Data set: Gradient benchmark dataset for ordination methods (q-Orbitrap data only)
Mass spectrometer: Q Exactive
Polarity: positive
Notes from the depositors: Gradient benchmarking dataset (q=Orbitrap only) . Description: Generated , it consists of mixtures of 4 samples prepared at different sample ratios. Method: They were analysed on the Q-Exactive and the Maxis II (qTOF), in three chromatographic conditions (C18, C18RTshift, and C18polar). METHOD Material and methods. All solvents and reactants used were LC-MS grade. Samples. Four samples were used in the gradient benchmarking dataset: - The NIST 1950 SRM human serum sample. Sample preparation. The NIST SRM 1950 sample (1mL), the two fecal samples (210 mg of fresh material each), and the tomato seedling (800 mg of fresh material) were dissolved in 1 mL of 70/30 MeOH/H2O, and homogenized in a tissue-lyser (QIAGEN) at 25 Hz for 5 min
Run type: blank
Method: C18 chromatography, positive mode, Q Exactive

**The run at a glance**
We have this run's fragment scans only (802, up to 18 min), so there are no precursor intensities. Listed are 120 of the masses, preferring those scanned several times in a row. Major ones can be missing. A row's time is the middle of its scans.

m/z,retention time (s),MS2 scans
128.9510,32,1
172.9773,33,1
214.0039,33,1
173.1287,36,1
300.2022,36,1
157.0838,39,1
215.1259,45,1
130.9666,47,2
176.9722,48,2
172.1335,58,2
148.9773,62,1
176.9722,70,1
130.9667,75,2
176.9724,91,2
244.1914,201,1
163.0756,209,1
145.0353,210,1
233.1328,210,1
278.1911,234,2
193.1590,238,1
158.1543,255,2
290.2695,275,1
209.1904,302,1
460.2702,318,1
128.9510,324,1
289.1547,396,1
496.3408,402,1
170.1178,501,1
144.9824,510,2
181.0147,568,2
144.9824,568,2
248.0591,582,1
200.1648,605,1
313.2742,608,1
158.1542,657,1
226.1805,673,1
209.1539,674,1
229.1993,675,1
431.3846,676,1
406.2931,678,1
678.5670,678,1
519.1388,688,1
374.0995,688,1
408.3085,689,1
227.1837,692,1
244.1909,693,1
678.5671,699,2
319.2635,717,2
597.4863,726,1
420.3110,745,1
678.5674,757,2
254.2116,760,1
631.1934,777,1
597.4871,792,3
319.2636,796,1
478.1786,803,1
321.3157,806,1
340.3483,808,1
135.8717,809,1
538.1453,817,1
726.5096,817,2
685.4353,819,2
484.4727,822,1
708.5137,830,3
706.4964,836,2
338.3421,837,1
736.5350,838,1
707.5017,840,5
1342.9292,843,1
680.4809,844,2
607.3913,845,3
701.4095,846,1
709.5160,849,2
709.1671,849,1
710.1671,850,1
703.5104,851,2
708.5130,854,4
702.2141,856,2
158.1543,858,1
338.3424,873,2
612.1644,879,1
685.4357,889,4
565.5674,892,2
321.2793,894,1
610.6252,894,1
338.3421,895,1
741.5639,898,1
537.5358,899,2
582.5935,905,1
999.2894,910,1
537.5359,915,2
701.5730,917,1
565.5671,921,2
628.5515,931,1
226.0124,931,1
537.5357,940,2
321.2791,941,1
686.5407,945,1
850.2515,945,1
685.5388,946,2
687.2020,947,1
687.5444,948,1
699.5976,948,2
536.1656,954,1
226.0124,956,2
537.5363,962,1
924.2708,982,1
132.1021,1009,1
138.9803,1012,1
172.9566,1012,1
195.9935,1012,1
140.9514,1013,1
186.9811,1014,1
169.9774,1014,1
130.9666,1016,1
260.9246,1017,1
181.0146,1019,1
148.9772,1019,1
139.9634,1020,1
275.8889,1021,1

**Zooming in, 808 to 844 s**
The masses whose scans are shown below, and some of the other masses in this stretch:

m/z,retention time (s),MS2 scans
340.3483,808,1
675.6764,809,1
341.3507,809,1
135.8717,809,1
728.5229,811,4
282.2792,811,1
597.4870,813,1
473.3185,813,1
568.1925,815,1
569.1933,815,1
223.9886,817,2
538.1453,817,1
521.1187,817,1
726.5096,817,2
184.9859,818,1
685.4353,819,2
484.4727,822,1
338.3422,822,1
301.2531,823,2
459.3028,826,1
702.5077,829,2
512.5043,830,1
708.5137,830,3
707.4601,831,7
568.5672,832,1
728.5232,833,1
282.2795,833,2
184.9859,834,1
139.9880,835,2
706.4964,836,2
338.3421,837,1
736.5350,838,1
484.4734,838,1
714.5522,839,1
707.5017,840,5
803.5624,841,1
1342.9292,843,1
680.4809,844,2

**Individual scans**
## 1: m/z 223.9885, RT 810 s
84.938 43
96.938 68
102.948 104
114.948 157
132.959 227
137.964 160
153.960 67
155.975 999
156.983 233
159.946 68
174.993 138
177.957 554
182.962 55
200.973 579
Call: Likely inorganic or metal-containing ion.

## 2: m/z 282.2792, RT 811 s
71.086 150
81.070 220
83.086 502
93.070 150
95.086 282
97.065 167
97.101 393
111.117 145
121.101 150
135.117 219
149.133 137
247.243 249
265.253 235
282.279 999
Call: Tentatively the lipid FA 18:1 amide (C18H35NO, [M+H]+).
Peaks:
- 71.086 C5H11+
- 81.070 C6H9+
- 83.086 C6H11+
- 93.070 C7H9+
- 95.086 C7H11+
- 97.065 C6H9O+
- 97.101 C7H13+
- 111.117 C8H15+
- 121.101 C9H13+
- 135.117 C10H15+
- 149.133 C11H17+
- 247.243 C18H31+ loss of H2O + NH3
- 265.253 C18H33O+ loss of NH3
- 282.279 C18H36NO+ precursor

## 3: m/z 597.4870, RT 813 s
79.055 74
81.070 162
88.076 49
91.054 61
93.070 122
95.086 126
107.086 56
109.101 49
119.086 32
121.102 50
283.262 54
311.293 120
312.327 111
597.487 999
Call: Fragments with one fitting formula: 109.101 C8H13+, 107.086 C8H11+, 95.086 C7H11+, 93.070 C7H9+, 91.054 C7H7+, 88.076 C4H10NO+, 81.070 C6H9+, 79.055 C6H7+. Formula: undetermined. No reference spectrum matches.

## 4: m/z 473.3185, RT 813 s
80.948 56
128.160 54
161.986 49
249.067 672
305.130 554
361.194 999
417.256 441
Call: Ion C29H46O3P+, likely [M+H]+ of C29H45O3P; structure open. Class: Benzene and substituted derivatives.
Chance of each structure for C29H45O3P [M+H]+:
- 25% CC(C)(C)c1ccc(OP(C)(=O)Oc2ccc(C(C)(C)C)cc2C(C)(C)C)c(C(C)(C)C)c1
- 14% bis(2,4-ditert-butylphenyl) methyl phosphite, COP(Oc1ccc(C(C)(C)C)cc1C(C)(C)C)Oc1ccc(C(C)(C)C)cc1C(C)(C)C
- 11% Cc1cc(C(C)(C)C)c(OP(O)Oc2ccc(C(C)(C)C)cc2C(C)(C)C)c(C(C)(C)C)c1
- 50% none of these
Peaks:
- 249.067 C13H14O3P+
- 305.130 C17H22O3P+
- 361.194 C21H30O3P+
- 417.256 C25H38O3P+ loss of C4H8

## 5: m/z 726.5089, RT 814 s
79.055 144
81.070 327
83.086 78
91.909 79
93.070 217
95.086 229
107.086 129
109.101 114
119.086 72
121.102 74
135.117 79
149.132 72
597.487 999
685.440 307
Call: Fragments with one fitting formula: 135.117 C10H15+, 121.102 C9H13+, 119.086 C9H11+, 109.101 C8H13+, 107.086 C8H11+, 95.086 C7H11+, 93.070 C7H9+, 83.086 C6H11+, 81.070 C6H9+, 79.055 C6H7+. Formula: undetermined. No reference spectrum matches.

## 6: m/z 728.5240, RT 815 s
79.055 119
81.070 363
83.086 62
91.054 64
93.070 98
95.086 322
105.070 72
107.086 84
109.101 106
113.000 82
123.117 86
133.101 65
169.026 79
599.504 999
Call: Likely CCCCCC=CCC=CCCCCCCCC(=O)OCC(COP(=O)(O)OC)OC(=O)CCCCCCCC=CCC=CCCCCC or a close isomer (C40H71O8P, [M+NH4]+). Class: Glycerophospholipids.
Peaks:
- 79.055 C6H7+
- 81.070 C6H9+
- 83.086 C6H11+
- 91.054 C7H7+
- 93.070 C7H9+
- 95.086 C7H11+
- 105.070 C8H9+
- 107.086 C8H11+
- 109.101 C8H13+
- 113.000 CH6O4P+
- 123.117 C9H15+
- 133.101 C10H13+
- 169.026 C4H10O5P+
- 599.504 C39H67O4+

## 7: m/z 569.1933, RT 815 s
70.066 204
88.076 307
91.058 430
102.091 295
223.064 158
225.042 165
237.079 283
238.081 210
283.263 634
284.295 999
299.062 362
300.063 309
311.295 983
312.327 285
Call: Fragments with one fitting formula: 102.091 C5H12NO+, 88.076 C4H10NO+, 70.066 C4H8N+. Formula: undetermined. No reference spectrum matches.

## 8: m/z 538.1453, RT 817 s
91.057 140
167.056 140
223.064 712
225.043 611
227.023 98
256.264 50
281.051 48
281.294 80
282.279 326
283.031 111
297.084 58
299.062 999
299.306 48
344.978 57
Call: Likely siloxane background ion.

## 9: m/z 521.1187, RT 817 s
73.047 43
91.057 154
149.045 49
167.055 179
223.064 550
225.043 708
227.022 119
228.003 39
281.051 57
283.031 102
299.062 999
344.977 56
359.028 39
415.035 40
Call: Likely siloxane background ion.

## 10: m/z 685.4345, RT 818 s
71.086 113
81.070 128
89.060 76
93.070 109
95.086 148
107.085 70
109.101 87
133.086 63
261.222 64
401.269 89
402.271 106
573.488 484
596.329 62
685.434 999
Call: Fragments with one fitting formula: 133.086 C6H13O3+, 109.101 C8H13+, 107.085 C8H11+, 95.086 C7H11+, 93.070 C7H9+, 89.060 C4H9O2+, 81.070 C6H9+, 71.086 C5H11+. Formula: undetermined. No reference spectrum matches.

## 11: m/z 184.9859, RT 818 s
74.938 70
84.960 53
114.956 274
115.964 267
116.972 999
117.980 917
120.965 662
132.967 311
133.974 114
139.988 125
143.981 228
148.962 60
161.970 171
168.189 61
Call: Likely inorganic or metal-containing ion.

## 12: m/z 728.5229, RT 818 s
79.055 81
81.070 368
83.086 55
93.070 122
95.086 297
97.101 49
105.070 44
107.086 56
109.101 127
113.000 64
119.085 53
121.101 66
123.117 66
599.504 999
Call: Likely CCCCCC=CCC=CCCCCCCCC(=O)OCC(COP(=O)(O)OC)OC(=O)CCCCCCCC=CCC=CCCCCC or a close isomer (C40H71O8P, [M+NH4]+). Class: Glycerophospholipids.
Peaks:
- 79.055 C6H7+
- 81.070 C6H9+
- 83.086 C6H11+
- 93.070 C7H9+
- 95.086 C7H11+
- 97.101 C7H13+
- 105.070 C8H9+
- 107.086 C8H11+
- 109.101 C8H13+
- 113.000 CH6O4P+
- 119.085 C9H11+
- 121.101 C9H13+
- 123.117 C9H15+
- 599.504 C39H67O4+

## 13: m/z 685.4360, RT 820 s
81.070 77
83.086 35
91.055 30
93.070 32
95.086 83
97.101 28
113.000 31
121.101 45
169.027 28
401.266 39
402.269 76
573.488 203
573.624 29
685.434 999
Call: Composition C42H63NaO4P+; not identified further. Class: Organic phosphoric acids and derivatives. This ion alone may not settle the call.
Peaks:
- 81.070 C6H9+
- 83.086 C6H11+
- 91.055 C7H7+
- 93.070 C7H9+
- 95.086 C7H11+
- 97.101 C7H13+
- 121.101 C9H13+
- 685.434 C42H63NaO4P+ precursor

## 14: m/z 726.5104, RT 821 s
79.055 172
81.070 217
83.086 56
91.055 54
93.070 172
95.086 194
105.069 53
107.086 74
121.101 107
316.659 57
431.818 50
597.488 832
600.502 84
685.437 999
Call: Fragments with one fitting formula: 121.101 C9H13+, 107.086 C8H11+, 95.086 C7H11+, 93.070 C7H9+, 91.055 C7H7+, 83.086 C6H11+, 81.070 C6H9+, 79.055 C6H7+. Formula: undetermined. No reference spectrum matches.

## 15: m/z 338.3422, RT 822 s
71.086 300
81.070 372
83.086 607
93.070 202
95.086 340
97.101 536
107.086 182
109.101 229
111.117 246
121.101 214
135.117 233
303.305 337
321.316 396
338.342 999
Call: Ion C22H44NO+, likely [M+H]+ of C22H43NO; structure open. Class: Fatty Acyls.
Peaks:
- 71.086 C5H11+
- 81.070 C6H9+
- 83.086 C6H11+
- 93.070 C7H9+
- 95.086 C7H11+
- 97.101 C7H13+
- 107.086 C8H11+
- 109.101 C8H13+
- 111.117 C8H15+
- 121.101 C9H13+
- 135.117 C10H15+
- 303.305 C22H39+ loss of H2O + NH3
- 321.316 C22H41O+ loss of NH3
- 338.342 C22H44NO+ precursor

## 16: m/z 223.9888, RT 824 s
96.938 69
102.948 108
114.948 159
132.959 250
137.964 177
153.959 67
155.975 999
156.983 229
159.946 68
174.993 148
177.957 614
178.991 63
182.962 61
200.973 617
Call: Likely inorganic or metal-containing ion.

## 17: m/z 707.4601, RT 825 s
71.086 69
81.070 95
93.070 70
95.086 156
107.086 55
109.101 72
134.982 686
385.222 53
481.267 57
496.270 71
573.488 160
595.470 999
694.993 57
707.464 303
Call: Ion C38H69NaO8P+, likely [M+Na]+ of C38H69O8P; structure open. Class: Glycerophospholipids.
Peaks:
- 71.086 C5H11+
- 81.070 C6H9+
- 93.070 C7H9+
- 95.086 C7H11+
- 107.086 C8H11+
- 109.101 C8H13+
- 134.982 CH5NaO4P+
- 573.488 C37H65O4+
- 707.464 C38H69NaO8P+ precursor

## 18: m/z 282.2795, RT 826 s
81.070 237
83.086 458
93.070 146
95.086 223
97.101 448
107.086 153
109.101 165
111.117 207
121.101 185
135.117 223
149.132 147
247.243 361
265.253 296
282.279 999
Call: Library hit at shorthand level: FA 18:1 amide | C18H35NO | [M+H]+. Compound class: fatty acid amide.
Peaks:
- 81.070 C6H9+
- 83.086 C6H11+
- 93.070 C7H9+
- 95.086 C7H11+
- 97.101 C7H13+
- 107.086 C8H11+
- 109.101 C8H13+
- 111.117 C8H15+
- 121.101 C9H13+
- 135.117 C10H15+
- 149.132 C11H17+
- 247.243 C18H31+ loss of H2O + NH3
- 265.253 C18H33O+ loss of NH3
- 282.279 C18H36NO+ precursor

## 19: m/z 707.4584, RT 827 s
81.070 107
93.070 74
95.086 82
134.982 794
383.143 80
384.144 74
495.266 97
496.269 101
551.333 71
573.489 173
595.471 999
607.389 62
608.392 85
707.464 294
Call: Fragments with one fitting formula: 95.086 C7H11+, 93.070 C7H9+, 81.070 C6H9+. Formula: undetermined. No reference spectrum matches.

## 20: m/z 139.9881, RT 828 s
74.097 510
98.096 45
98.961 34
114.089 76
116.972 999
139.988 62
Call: Likely inorganic or metal-containing ion. A better scan would help confirm this.

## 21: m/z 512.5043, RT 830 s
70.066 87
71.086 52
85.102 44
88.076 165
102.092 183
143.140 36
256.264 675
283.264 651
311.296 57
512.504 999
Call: Composition C32H66NO3+; not identified further.
Peaks:
- 70.066 C4H8N+
- 71.086 C5H11+
- 85.102 C6H13+
- 88.076 C4H10NO+
- 102.092 C5H12NO+
- 256.264 C16H34NO+
- 283.264 C18H35O2+
- 311.296 C20H39O2+
- 512.504 C32H66NO3+ precursor

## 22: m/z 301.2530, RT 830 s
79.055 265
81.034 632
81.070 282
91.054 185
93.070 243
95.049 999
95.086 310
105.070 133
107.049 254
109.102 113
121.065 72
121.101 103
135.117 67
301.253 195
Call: Composition C21H33O+; not identified further.
Chance of each structure:
- 44% 2-[(1E,8Z,11Z)-heptadeca-1,8,11-trienyl]furan, CCCCCC=CCC=CCCCCCC=Cc1ccco1 as [M+H]+
- 9% 1,4-Epoxy-16-hydroxyheneicos-1,3,12,14-tetraene, CCCCCC(O)C=CC=CCCCCCCCc1ccco1 as [M+H-H2O]+
- 47% none of these
Peaks:
- 79.055 C6H7+
- 81.034 C5H5O+
- 81.070 C6H9+
- 91.054 C7H7+
- 93.070 C7H9+
- 95.049 C6H7O+
- 95.086 C7H11+
- 105.070 C8H9+
- 107.049 C7H7O+
- 109.102 C8H13+
- 121.065 C8H9O+
- 121.101 C9H13+
- 135.117 C10H15+
- 301.253 C21H33O+ precursor

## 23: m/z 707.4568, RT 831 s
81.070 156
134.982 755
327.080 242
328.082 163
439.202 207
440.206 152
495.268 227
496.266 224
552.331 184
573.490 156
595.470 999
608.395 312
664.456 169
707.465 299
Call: Fragments with one fitting formula: 81.070 C6H9+. Formula: undetermined. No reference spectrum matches.

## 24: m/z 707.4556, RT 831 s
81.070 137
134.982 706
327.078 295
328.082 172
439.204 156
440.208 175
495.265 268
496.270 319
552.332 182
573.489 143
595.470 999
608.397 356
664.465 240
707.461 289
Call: Fragments with one fitting formula: 81.070 C6H9+. Formula: undetermined. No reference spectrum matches.

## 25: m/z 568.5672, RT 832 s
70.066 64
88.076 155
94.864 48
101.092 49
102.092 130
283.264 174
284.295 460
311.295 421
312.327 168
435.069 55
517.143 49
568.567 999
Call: Composition C36H74NO3+; not identified further. Class: Fatty Acyls.
Peaks:
- 283.264 C18H35O2+
- 284.295 C18H38NO+
- 311.295 C20H39O2+
- 312.327 C20H42NO+
- 568.567 C36H74NO3+ precursor

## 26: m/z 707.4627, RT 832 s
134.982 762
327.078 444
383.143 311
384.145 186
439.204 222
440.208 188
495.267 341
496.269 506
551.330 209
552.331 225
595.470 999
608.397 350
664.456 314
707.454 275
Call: Composition C38H69NaO8P+; not identified further. A better scan would help confirm this.

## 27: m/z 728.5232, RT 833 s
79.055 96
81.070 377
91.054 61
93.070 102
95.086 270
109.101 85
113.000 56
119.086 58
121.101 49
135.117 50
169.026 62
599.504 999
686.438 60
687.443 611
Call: Likely CCCCCC=CCC=CCCCCCCCC(=O)OCC(COP(=O)(O)OC)OC(=O)CCCCCCCC=CCC=CCCCCC or a close isomer (C40H71O8P, [M+NH4]+).
Peaks:
- 79.055 C6H7+
- 81.070 C6H9+
- 91.054 C7H7+
- 93.070 C7H9+
- 95.086 C7H11+
- 109.101 C8H13+
- 113.000 CH6O4P+
- 119.086 C9H11+
- 121.101 C9H13+
- 135.117 C10H15+
- 169.026 C4H10O5P+
- 599.504 C39H67O4+

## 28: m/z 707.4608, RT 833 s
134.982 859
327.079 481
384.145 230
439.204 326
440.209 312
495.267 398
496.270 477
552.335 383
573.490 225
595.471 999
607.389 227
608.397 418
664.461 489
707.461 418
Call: Best ion formula, uncertain: C38H69NaO8P+. A better scan would help confirm this.

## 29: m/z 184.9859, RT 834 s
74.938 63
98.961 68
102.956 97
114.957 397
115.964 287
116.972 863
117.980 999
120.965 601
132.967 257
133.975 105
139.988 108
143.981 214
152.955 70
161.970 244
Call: Likely inorganic or metal-containing ion.

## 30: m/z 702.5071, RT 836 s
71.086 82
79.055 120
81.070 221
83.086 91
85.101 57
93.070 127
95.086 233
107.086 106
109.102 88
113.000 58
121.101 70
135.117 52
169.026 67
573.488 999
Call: Composition C38H73NO8P+; not identified further. Class: Glycerophospholipids.
Peaks:
- 71.086 C5H11+
- 79.055 C6H7+
- 81.070 C6H9+
- 83.086 C6H11+
- 85.101 C6H13+
- 93.070 C7H9+
- 95.086 C7H11+
- 107.086 C8H11+
- 109.102 C8H13+
- 113.000 CH6O4P+
- 121.101 C9H13+
- 135.117 C10H15+
- 169.026 C4H10O5P+
- 573.488 C37H65O4+

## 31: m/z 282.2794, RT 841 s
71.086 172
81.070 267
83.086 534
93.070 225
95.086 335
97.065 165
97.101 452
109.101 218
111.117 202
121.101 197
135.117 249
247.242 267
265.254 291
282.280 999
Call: Composition C18H36NO+; not identified further. Class: Fatty Acyls. Possibly formed in the source.
Peaks:
- 71.086 C5H11+
- 81.070 C6H9+
- 83.086 C6H11+
- 93.070 C7H9+
- 95.086 C7H11+
- 97.065 C6H9O+
- 97.101 C7H13+
- 109.101 C8H13+
- 111.117 C8H15+
- 121.101 C9H13+
- 135.117 C10H15+
- 247.242 C18H31+ loss of H2O + NH3
- 265.254 C18H33O+ loss of NH3
- 282.280 C18H36NO+ precursor

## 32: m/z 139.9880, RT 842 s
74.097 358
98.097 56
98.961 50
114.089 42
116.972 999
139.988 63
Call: Formula: undetermined. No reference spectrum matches.

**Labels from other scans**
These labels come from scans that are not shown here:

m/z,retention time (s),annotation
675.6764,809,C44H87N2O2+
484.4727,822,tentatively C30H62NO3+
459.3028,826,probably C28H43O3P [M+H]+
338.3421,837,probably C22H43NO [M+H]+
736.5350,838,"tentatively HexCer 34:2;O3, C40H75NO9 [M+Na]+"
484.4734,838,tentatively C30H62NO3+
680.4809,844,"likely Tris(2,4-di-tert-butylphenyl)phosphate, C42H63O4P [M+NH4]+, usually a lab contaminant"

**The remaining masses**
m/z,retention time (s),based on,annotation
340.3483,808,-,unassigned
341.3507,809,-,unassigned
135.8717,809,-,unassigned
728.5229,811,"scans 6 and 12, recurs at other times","likely CCCCCC=CCC=CCCCCCCCC(=O)OCC(COP(=O)(O)OC)OC(=O)CCCCCCCC=CCC=CCCCCC or an isomer, C40H71O8P [M+NH4]+ (perhaps background, or a peak's tail)"
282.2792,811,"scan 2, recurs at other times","tentatively FA 18:1 amide, C18H35NO [M+H]+, usually a lab contaminant (perhaps background, or a peak's tail)"
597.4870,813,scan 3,unassigned
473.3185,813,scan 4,probably C29H45O3P [M+H]+
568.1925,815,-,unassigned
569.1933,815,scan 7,unassigned
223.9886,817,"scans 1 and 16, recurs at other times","probably an inorganic or metal-containing ion (perhaps background, or a peak's tail)"
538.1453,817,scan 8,probably a siloxane background ion
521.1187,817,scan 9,probably a siloxane background ion
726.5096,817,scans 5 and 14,unassigned
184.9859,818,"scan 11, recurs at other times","probably an inorganic or metal-containing ion (perhaps background, or a peak's tail)"
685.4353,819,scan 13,probably C42H63NaO4P+
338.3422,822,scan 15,probably C22H43NO [M+H]+
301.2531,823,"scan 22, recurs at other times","C21H33O+ (perhaps background, or a peak's tail)"
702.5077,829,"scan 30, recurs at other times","C38H73NO8P+ (perhaps background, or a peak's tail)"
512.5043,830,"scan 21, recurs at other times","C32H66NO3+ (perhaps background, or a peak's tail)"
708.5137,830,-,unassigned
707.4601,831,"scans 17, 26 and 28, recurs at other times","probably C38H69O8P [M+Na]+ (perhaps background, or a peak's tail)"
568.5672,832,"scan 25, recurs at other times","C36H74NO3+ (perhaps background, or a peak's tail)"
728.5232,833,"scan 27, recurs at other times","likely CCCCCC=CCC=CCCCCCCCC(=O)OCC(COP(=O)(O)OC)OC(=O)CCCCCCCC=CCC=CCCCCC or an isomer, C40H71O8P [M+NH4]+ (perhaps background, or a peak's tail)"
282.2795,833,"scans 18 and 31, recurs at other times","putatively FA 18:1 amide, C18H35NO [M+H]+, usually a lab contaminant (perhaps background, or a peak's tail)"
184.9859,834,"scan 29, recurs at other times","probably an inorganic or metal-containing ion (perhaps background, or a peak's tail)"
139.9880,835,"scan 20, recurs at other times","probably an inorganic or metal-containing ion (perhaps background, or a peak's tail)"
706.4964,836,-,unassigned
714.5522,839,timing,probably [M+H]+ of the molecule that gives 736.5350 (tentatively HexCer 34:2;O3)
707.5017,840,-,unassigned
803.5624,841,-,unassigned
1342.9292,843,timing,"probably [2M+NH4]+ of the molecule that gives 680.4809 (likely Tris(2,4-di-tert-butylphenyl)phosphate), usually a lab contaminant"

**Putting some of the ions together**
- At 838 s, 2 masses probably come from one molecule, tentatively HexCer 34:2;O3 (C40H75NO9): 736.5350 [M+Na]+ and 714.5522 [M+H]+.
- At 844 s, 2 masses probably come from one molecule, likely Tris(2,4-di-tert-butylphenyl)phosphate (C42H63O4P), usually a lab contaminant: 680.4809 [M+NH4]+ and 1342.9292 [2M+NH4]+.